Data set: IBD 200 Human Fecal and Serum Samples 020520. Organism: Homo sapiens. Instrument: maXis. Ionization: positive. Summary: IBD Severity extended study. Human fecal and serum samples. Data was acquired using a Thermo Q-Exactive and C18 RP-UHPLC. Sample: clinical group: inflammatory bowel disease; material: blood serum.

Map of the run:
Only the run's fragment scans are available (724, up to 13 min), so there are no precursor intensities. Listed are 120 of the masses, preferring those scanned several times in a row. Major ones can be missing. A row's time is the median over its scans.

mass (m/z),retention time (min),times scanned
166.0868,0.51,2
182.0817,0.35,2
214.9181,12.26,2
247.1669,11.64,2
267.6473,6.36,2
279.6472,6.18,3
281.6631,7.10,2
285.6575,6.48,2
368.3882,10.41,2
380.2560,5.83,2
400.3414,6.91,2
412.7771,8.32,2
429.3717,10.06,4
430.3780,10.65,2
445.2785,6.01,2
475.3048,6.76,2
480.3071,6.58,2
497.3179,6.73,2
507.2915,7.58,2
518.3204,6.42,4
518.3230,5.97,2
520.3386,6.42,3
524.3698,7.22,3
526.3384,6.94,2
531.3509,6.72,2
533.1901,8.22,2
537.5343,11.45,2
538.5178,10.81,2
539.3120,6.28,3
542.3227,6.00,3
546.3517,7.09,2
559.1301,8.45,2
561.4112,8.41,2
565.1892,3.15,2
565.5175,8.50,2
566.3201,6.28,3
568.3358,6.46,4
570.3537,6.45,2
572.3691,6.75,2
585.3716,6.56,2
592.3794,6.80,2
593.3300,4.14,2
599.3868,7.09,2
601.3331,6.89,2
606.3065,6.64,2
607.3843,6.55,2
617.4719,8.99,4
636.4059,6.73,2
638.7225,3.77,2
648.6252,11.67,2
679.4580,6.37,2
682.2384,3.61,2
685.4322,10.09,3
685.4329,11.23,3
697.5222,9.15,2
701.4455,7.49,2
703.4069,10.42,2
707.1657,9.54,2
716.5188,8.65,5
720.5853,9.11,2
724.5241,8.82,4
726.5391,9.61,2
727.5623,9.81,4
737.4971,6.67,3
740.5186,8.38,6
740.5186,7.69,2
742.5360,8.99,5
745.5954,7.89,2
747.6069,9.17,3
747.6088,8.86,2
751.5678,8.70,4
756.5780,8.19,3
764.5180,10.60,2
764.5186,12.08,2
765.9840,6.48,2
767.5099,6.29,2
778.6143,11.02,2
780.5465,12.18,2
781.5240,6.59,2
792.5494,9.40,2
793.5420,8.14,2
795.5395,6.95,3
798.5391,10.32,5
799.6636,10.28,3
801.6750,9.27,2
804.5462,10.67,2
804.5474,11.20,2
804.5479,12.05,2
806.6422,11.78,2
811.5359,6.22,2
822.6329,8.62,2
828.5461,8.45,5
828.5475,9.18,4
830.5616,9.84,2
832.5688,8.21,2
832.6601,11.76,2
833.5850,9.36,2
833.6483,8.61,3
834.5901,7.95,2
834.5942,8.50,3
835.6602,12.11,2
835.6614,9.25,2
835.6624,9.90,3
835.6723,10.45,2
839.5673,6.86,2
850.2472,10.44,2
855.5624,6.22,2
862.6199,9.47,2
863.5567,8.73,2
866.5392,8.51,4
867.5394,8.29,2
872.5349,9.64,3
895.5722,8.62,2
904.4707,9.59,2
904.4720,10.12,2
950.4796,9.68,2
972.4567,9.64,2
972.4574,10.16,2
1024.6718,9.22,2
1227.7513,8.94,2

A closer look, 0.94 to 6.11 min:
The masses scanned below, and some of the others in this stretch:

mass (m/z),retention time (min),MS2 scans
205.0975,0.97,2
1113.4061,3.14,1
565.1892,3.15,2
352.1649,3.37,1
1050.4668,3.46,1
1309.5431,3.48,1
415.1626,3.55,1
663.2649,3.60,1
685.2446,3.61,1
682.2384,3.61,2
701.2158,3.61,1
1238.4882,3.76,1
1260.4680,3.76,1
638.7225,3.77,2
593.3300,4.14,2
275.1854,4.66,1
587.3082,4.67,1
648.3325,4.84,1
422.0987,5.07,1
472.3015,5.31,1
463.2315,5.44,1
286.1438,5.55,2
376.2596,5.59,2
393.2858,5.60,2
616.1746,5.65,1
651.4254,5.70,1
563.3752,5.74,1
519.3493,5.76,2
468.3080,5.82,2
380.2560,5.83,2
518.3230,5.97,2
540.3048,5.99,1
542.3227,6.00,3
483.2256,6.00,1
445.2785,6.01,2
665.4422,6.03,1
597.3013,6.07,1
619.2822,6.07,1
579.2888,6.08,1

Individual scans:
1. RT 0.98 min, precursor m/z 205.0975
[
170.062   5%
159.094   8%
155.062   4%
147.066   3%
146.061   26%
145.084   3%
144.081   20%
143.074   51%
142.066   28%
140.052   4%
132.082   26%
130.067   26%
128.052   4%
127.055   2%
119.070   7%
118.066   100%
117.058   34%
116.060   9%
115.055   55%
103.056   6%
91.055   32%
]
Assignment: C11H13N2O2+; most likely C11H12N2O2 as [M+H]+. No structure assigned. Estimated probability 0.86. Class: Indoles and derivatives.
Peak assignments: m/z 170.062 C11H8NO+ (H2O + NH3 lost); m/z 159.094 C10H11N2+ (CH2O2 lost); m/z 146.061 C9H8NO+ (C2H5NO lost); m/z 143.074 C10H9N+•; m/z 142.066 C10H8N+ (CH5NO2 lost); m/z 132.082 C9H10N+ (C2H3NO2 lost); m/z 130.067 C9H8N+ (C2H5NO2 lost); m/z 118.066 C8H8N+ (C3H5NO2 lost); m/z 117.058 C8H7N+•; m/z 115.055 C9H7+ (C2H6N2O2 lost); m/z 103.056 C8H7+; m/z 91.055 C7H7+
Ranked candidates for C11H12N2O2 [M+H]+: Tryptophan, NC(Cc1c[nH]c2ccccc12)C(=O)O, p=0.16; something else, p=0.84

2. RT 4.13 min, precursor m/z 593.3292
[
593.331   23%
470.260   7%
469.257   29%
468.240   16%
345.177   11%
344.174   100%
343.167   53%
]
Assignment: C33H45N4O6+; most likely C33H44N4O6 as [M+H]+. No structure assigned. Estimated probability 0.71.
Peak assignments: m/z 468.240 C27H34NO6+; m/z 344.174 C14H24N4O6+•; m/z 343.167 C19H23N2O4+
Ranked candidates for C33H44N4O6 [M+H]+: CCC1=C(C)C(Cc2[nH]c(C=C3N=C(CC4NC(=O)C(C)C4CC)C(C)=C3CCC(=O)O)c(CCC(=O)O)c2C)NC1=O (in silico), p=0.19; something else, p=0.81

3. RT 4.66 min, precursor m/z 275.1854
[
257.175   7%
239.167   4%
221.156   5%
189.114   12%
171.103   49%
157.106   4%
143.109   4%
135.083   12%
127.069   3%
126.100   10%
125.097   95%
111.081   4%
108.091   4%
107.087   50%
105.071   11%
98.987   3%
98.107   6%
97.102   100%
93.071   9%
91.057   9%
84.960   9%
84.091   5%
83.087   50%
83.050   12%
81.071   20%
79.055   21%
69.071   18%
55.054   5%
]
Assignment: C14H27O5+; most likely C14H26O5 as [M+H]+. No structure assigned. Estimated probability 0.95.
Peak assignments: m/z 239.167 C14H23O3+ (2 H2O lost); m/z 221.156 C14H21O2+ (3 H2O lost); m/z 189.114 C9H17O4+ (C5H10O lost); m/z 171.103 C9H15O3+; m/z 135.083 C9H11O+; m/z 125.097 C8H13O+; m/z 107.087 C8H11+; m/z 105.071 C8H9+; m/z 97.102 C7H13+; m/z 93.071 C7H9+; m/z 83.087 C6H11+; m/z 83.050 C5H7O+; m/z 81.071 C6H9+; m/z 79.055 C6H7+; m/z 69.071 C5H9+; m/z 55.054 C4H7+

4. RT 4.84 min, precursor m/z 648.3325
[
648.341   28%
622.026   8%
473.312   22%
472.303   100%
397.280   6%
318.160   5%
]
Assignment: C32H51NNaO11+; most likely C32H51NO11 as [M+Na]+. No structure assigned. Estimated probability 0.96. Class: Steroids and steroid derivatives.
Peak assignments: m/z 648.341 C32H51NNaO11+ precursor; m/z 473.312 C23H46NaO8+
Ranked candidates for C32H51NO11 [M+Na]+: Glycochenodeoxycholic acid 3-glucuronide, CC(CCC(=O)NCC(=O)O)C1CCC2C3C(O)CC4CC(OC5OC(C(=O)O)C(O)C(O)C5O)CCC4(C)C3CCC12C, p=0.14; CC(CCC(=O)NCC(=O)O)C1CCC2C3CCC4CC(OC5OC(C(=O)O)C(O)C(O)C5O)CCC4(C)C3CC(O)C12C (in silico), p=0.10; something else, p=0.76

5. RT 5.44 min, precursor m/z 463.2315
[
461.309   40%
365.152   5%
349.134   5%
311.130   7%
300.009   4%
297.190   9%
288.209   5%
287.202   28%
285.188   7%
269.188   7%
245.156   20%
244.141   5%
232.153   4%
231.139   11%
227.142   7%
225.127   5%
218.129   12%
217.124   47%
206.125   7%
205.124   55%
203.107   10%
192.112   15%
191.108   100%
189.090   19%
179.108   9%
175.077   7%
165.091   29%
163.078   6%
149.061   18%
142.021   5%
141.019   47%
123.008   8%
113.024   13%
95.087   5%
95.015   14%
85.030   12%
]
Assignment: The ion is C25H35O8+. Estimated probability 0.98.
Peak assignments: m/z 297.190 C20H25O2+; m/z 287.202 C19H27O2+; m/z 285.188 C19H25O2+; m/z 245.156 C16H21O2+; m/z 231.139 C15H19O2+; m/z 217.124 C14H17O2+; m/z 205.124 C13H17O2+; m/z 203.107 C13H15O2+; m/z 191.108 C12H15O2+; m/z 179.108 C11H15O2+; m/z 175.077 C11H11O2+; m/z 149.061 C9H9O2+; m/z 141.019 C6H5O4+; m/z 113.024 C5H5O3+; m/z 95.087 C7H11+; m/z 95.015 C5H3O2+; m/z 85.030 C4H5O2+

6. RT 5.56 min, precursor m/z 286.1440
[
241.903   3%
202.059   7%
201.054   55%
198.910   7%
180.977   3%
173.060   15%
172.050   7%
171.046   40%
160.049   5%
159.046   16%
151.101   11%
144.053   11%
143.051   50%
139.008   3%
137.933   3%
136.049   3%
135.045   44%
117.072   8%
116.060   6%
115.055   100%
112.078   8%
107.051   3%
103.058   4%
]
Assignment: Piperine, C17H19NO3, [M+H]+, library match (level 2). SMILES O=C(C=CC=Cc1ccc2c(c1)OCO2)N1CCCCC1. (Alkaloids and derivatives).
Peak assignments: m/z 171.046 C11H7O2+; m/z 159.046 C10H7O2+; m/z 151.101 C9H13NO+•; m/z 143.051 C10H7O+; m/z 135.045 C8H7O2+; m/z 117.072 C9H9+; m/z 115.055 C9H7+; m/z 112.078 C6H10NO+ (piece *C(=O)N1CCCCC1)

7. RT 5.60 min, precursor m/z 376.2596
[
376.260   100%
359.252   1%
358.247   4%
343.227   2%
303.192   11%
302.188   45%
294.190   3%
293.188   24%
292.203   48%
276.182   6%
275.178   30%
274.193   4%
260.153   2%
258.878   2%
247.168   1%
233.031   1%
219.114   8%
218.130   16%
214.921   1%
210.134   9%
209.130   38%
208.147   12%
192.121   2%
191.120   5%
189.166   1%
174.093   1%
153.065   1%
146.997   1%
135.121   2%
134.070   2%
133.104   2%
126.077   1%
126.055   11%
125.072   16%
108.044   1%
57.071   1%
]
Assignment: Likely CC(C)(C)C(=O)Nc1cc(NC(=O)C(C)(C)C)cc(NC(=O)C(C)(C)C)c1 (C21H33N3O3, [M+H]+). Estimated probability 0.70. Class: Benzene and substituted derivatives.
Peak assignments: m/z 376.260 C21H34N3O3+ precursor; m/z 302.188 C17H24N3O2+ (C4H10O lost); m/z 293.188 C16H25N2O3+ (C5H9N lost); m/z 292.203 C16H26N3O2+ (piece *Nc1cc(NC(=O)C(C)(C)C)cc(NC(=O)C(C)(C)C)c1); m/z 275.178 C16H23N2O2+ (piece *c1cc(NC(=O)C(C)(C)C)cc(NC(=O)C(C)(C)C)c1); m/z 274.193 C16H24N3O+; m/z 219.114 C12H15N2O2+; m/z 218.130 C12H16N3O+; m/z 209.130 C11H17N2O2+; m/z 208.147 C11H18N3O+; m/z 191.120 C11H15N2O+; m/z 126.055 C6H8NO2+; m/z 125.072 C6H9N2O+
Ranked candidates for C21H33N3O3 [M+H]+: CC(C)(C)C(=O)Nc1cc(NC(=O)C(C)(C)C)cc(NC(=O)C(C)(C)C)c1, p=0.70; something else, p=0.30

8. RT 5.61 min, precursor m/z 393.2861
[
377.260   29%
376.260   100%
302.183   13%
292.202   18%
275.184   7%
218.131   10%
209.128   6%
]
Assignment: Comes out with scan 7, and together they fit one molecule, C21H33N3O3, as [M+H]+ there and [M+NH4]+ here. [M+NH4]+ of C21H33N3O3; best candidate, uncertain: CC(C)(C)C(=O)Nc1cc(NC(=O)C(C)(C)C)cc(NC(=O)C(C)(C)C)c1. Estimated probability 0.67. Class: Benzene and substituted derivatives.
Peak assignments: m/z 377.260 C20H33N4O3+ (CH4 lost); m/z 376.260 C21H34N3O3+ (NH3 lost); m/z 218.131 C12H16N3O+
Ranked candidates for C21H33N3O3 [M+NH4]+: CC(C)(C)C(=O)Nc1cc(NC(=O)C(C)(C)C)cc(NC(=O)C(C)(C)C)c1, p=0.67; N-[3,5-bis(2-methylbutanoylamino)phenyl]-2-methylbutanamide, CCC(C)C(=O)Nc1cc(NC(=O)C(C)CC)cc(NC(=O)C(C)CC)c1, p=0.05; something else, p=0.28

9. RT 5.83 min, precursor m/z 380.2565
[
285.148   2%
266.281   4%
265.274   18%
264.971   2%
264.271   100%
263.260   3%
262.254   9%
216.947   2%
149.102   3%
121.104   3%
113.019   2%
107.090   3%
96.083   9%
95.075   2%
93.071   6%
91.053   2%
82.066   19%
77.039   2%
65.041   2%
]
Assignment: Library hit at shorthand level: SPBP 18:1;O2 | C18H38NO5P | [M+H]+.
Peak assignments: m/z 93.071 C7H9+; m/z 82.066 C5H8N+

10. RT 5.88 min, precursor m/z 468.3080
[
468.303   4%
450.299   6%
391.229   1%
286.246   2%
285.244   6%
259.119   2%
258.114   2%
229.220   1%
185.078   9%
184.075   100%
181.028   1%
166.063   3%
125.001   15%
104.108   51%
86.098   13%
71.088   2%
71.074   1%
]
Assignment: Fragments are those of a lysophosphatidylcholine. Mass fits LPC 14:0, C22H46NO7P, as [M+H]+.
Peak assignments: m/z 285.244 C17H33O3+; m/z 125.001 C2H6O4P+; m/z 104.108 C5H14NO+; m/z 86.098 C5H12N+

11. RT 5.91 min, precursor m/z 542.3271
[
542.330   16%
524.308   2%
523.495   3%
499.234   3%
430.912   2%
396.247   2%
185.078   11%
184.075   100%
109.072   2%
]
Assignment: Likely the lipid LPC 20:5 (C28H48NO7P, [M+H]+). Estimated probability 0.79.

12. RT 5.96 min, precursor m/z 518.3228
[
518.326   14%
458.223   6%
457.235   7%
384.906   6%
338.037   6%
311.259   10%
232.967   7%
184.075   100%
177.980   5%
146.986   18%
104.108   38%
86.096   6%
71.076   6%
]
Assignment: C26H49NO7P+; most likely C26H48NO7P as [M+H]+. No structure assigned. Estimated probability 0.86. Class: Glycerophospholipids.
Peak assignments: m/z 518.326 C26H49NO7P+ precursor; m/z 311.259 C19H35O3+; m/z 146.986 C4H4O4P+; m/z 104.108 C5H14NO+

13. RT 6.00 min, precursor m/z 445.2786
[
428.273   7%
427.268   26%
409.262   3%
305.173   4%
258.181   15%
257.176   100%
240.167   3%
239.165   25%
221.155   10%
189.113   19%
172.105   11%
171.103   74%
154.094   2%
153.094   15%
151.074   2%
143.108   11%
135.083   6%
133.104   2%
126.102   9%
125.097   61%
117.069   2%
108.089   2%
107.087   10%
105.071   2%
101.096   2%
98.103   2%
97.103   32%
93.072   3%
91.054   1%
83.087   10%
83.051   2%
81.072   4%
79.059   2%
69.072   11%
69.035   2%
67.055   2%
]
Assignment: C23H41O8+; most likely C23H40O8 as [M+H]+. No structure assigned. Estimated probability 0.98.
Peak assignments: m/z 257.176 C14H25O4+; m/z 239.165 C14H23O3+; m/z 221.155 C14H21O2+; m/z 189.113 C9H17O4+; m/z 171.103 C9H15O3+; m/z 143.108 C8H15O2+; m/z 135.083 C9H11O+; m/z 125.097 C8H13O+; m/z 107.087 C8H11+; m/z 97.103 C7H13+; m/z 83.087 C6H11+
Ranked candidates for C23H40O8 [M+H]+: CC(C)(COC(=O)CCCCCCCC(=O)O)COC(=O)CCCCCCCC(=O)O (in silico), p=0.14; O=C(O)CCCCCCCC(=O)OCCCCCOC(=O)CCCCCCCC(=O)O (in silico), p=0.04; something else, p=0.82

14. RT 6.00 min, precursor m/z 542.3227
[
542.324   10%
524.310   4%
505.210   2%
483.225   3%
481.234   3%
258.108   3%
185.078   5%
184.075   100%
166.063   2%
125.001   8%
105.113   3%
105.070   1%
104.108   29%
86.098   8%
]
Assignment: LPC 20:5, C28H48NO7P, [M+H]+; lysophosphatidylcholine by its class-specific fragments. The chain is known only by its carbons and double bonds.
Peak assignments: m/z 542.324 C28H49NO7P+ precursor; m/z 125.001 C2H6O4P+; m/z 104.108 C5H14NO+; m/z 86.098 C5H12N+

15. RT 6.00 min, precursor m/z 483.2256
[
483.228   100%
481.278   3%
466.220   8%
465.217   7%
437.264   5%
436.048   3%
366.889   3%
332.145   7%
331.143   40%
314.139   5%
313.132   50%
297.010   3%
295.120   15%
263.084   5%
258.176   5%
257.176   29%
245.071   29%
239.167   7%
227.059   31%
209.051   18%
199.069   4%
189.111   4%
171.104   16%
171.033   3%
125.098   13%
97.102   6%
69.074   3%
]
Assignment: Small ions: 171.104 C9H15O3+, 125.098 C8H13O+, 97.102 C7H13+. No confident formula. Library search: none.

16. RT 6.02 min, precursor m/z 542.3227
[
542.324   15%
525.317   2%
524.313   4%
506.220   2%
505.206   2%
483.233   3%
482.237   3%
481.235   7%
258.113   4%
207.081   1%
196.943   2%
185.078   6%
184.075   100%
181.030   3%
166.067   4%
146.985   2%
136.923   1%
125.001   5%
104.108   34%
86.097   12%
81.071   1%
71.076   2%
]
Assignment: Likely the lipid LPC 20:5 (C28H48NO7P, [M+H]+). Estimated probability 0.82.
Peak assignments: m/z 542.324 C28H49NO7P+ precursor; m/z 125.001 C2H6O4P+; m/z 104.108 C5H14NO+; m/z 86.097 C5H12N+

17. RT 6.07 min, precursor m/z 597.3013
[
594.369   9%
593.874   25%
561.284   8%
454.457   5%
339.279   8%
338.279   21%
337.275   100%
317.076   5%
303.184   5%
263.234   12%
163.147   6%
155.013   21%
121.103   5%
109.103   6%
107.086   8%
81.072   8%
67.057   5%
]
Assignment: A weak lead: LPI 18:2, C27H49O12P, [M+H]+. Estimated probability 0.63.
Peak assignments: m/z 561.284 C27H46O10P+ (2 H2O lost); m/z 337.275 C21H37O3+; m/z 303.184 C15H27O6+; m/z 121.103 C9H13+; m/z 109.103 C8H13+; m/z 107.086 C8H11+

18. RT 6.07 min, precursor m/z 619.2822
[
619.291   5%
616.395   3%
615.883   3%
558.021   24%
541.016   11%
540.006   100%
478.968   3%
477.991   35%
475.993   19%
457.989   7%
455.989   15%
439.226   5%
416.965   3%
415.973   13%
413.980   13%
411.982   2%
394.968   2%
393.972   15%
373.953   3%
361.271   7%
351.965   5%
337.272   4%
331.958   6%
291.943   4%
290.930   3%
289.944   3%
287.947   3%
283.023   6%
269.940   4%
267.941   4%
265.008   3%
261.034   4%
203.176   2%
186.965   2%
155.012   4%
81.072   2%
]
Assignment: Comes out with scan 17, and together they fit one molecule, C27H49O12P, as [M+H]+ there and [M+Na]+ here. The ion is then C27H49NaO12P+.

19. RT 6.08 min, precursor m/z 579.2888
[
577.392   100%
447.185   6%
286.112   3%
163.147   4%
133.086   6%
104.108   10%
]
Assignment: Tentative composition C27H48O11P+. Another ion of the same compound would help confirm this. Some main peaks are unassigned, so the spectrum may be mixed.

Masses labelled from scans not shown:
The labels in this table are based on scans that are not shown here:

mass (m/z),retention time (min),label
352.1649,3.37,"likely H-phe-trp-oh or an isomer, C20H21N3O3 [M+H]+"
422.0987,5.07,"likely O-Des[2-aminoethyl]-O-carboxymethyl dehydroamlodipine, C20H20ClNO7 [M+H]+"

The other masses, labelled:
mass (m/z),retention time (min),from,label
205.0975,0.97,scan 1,probably C11H12N2O2 [M+H]+
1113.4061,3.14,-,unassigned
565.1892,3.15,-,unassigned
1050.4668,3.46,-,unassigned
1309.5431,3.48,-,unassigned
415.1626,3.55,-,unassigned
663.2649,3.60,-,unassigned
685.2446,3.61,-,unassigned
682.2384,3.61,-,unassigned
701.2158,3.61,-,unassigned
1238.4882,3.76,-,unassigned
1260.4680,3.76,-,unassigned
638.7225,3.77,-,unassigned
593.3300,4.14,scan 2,probably C33H44N4O6 [M+H]+
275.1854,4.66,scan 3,probably C14H26O5 [M+H]+
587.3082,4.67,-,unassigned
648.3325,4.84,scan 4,probably C32H51NO11 [M+Na]+
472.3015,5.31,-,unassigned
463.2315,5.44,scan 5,C25H35O8+
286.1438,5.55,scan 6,"putatively Piperine, C17H19NO3 [M+H]+"
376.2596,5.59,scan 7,"likely CC(C)(C)C(=O)Nc1cc(NC(=O)C(C)(C)C)cc(NC(=O)C(C)(C)C)c1, C21H33N3O3 [M+H]+, usually a lab contaminant"
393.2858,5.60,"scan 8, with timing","probably [M+NH4]+ of the molecule that gives 376.2596 (C21H33N3O3), usually a lab contaminant"
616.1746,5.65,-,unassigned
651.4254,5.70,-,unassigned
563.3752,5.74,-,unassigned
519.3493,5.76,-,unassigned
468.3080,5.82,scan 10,"LPC 14:0, C22H46NO7P [M+H]+"
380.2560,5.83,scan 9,"putatively SPBP 18:1;O2, C18H38NO5P [M+H]+"
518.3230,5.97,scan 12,probably C26H48NO7P [M+H]+
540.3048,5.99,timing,probably [M+Na]+ of the molecule that gives 518.3230 (C26H48NO7P)
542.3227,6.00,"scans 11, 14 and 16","likely LPC 20:5, C28H48NO7P [M+H]+"
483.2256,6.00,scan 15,unassigned
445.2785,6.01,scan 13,probably C23H40O8 [M+H]+
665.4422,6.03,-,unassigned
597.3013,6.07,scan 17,"tentatively LPI 18:2, C27H49O12P [M+H]+"
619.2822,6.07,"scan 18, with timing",probably [M+Na]+ of the molecule that gives 597.3013 (tentatively LPI 18:2)
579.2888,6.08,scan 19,tentatively C27H48O11P+ (the spectrum may be mixed)

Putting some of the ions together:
- At 5.59 min, 2 masses probably come from one molecule, likely CC(C)(C)C(=O)Nc1cc(NC(=O)C(C)(C)C)cc(NC(=O)C(C)(C)C)c1 (C21H33N3O3), usually a lab contaminant: 376.2596 [M+H]+ and 393.2858 [M+NH4]+.
- At 5.97 min, 2 masses probably come from one molecule, C26H48NO7P: 518.3230 [M+H]+ and 540.3048 [M+Na]+.
- At 6.07 min, 2 masses probably come from one molecule, tentatively LPI 18:2 (C27H49O12P): 597.3013 [M+H]+ and 619.2822 [M+Na]+.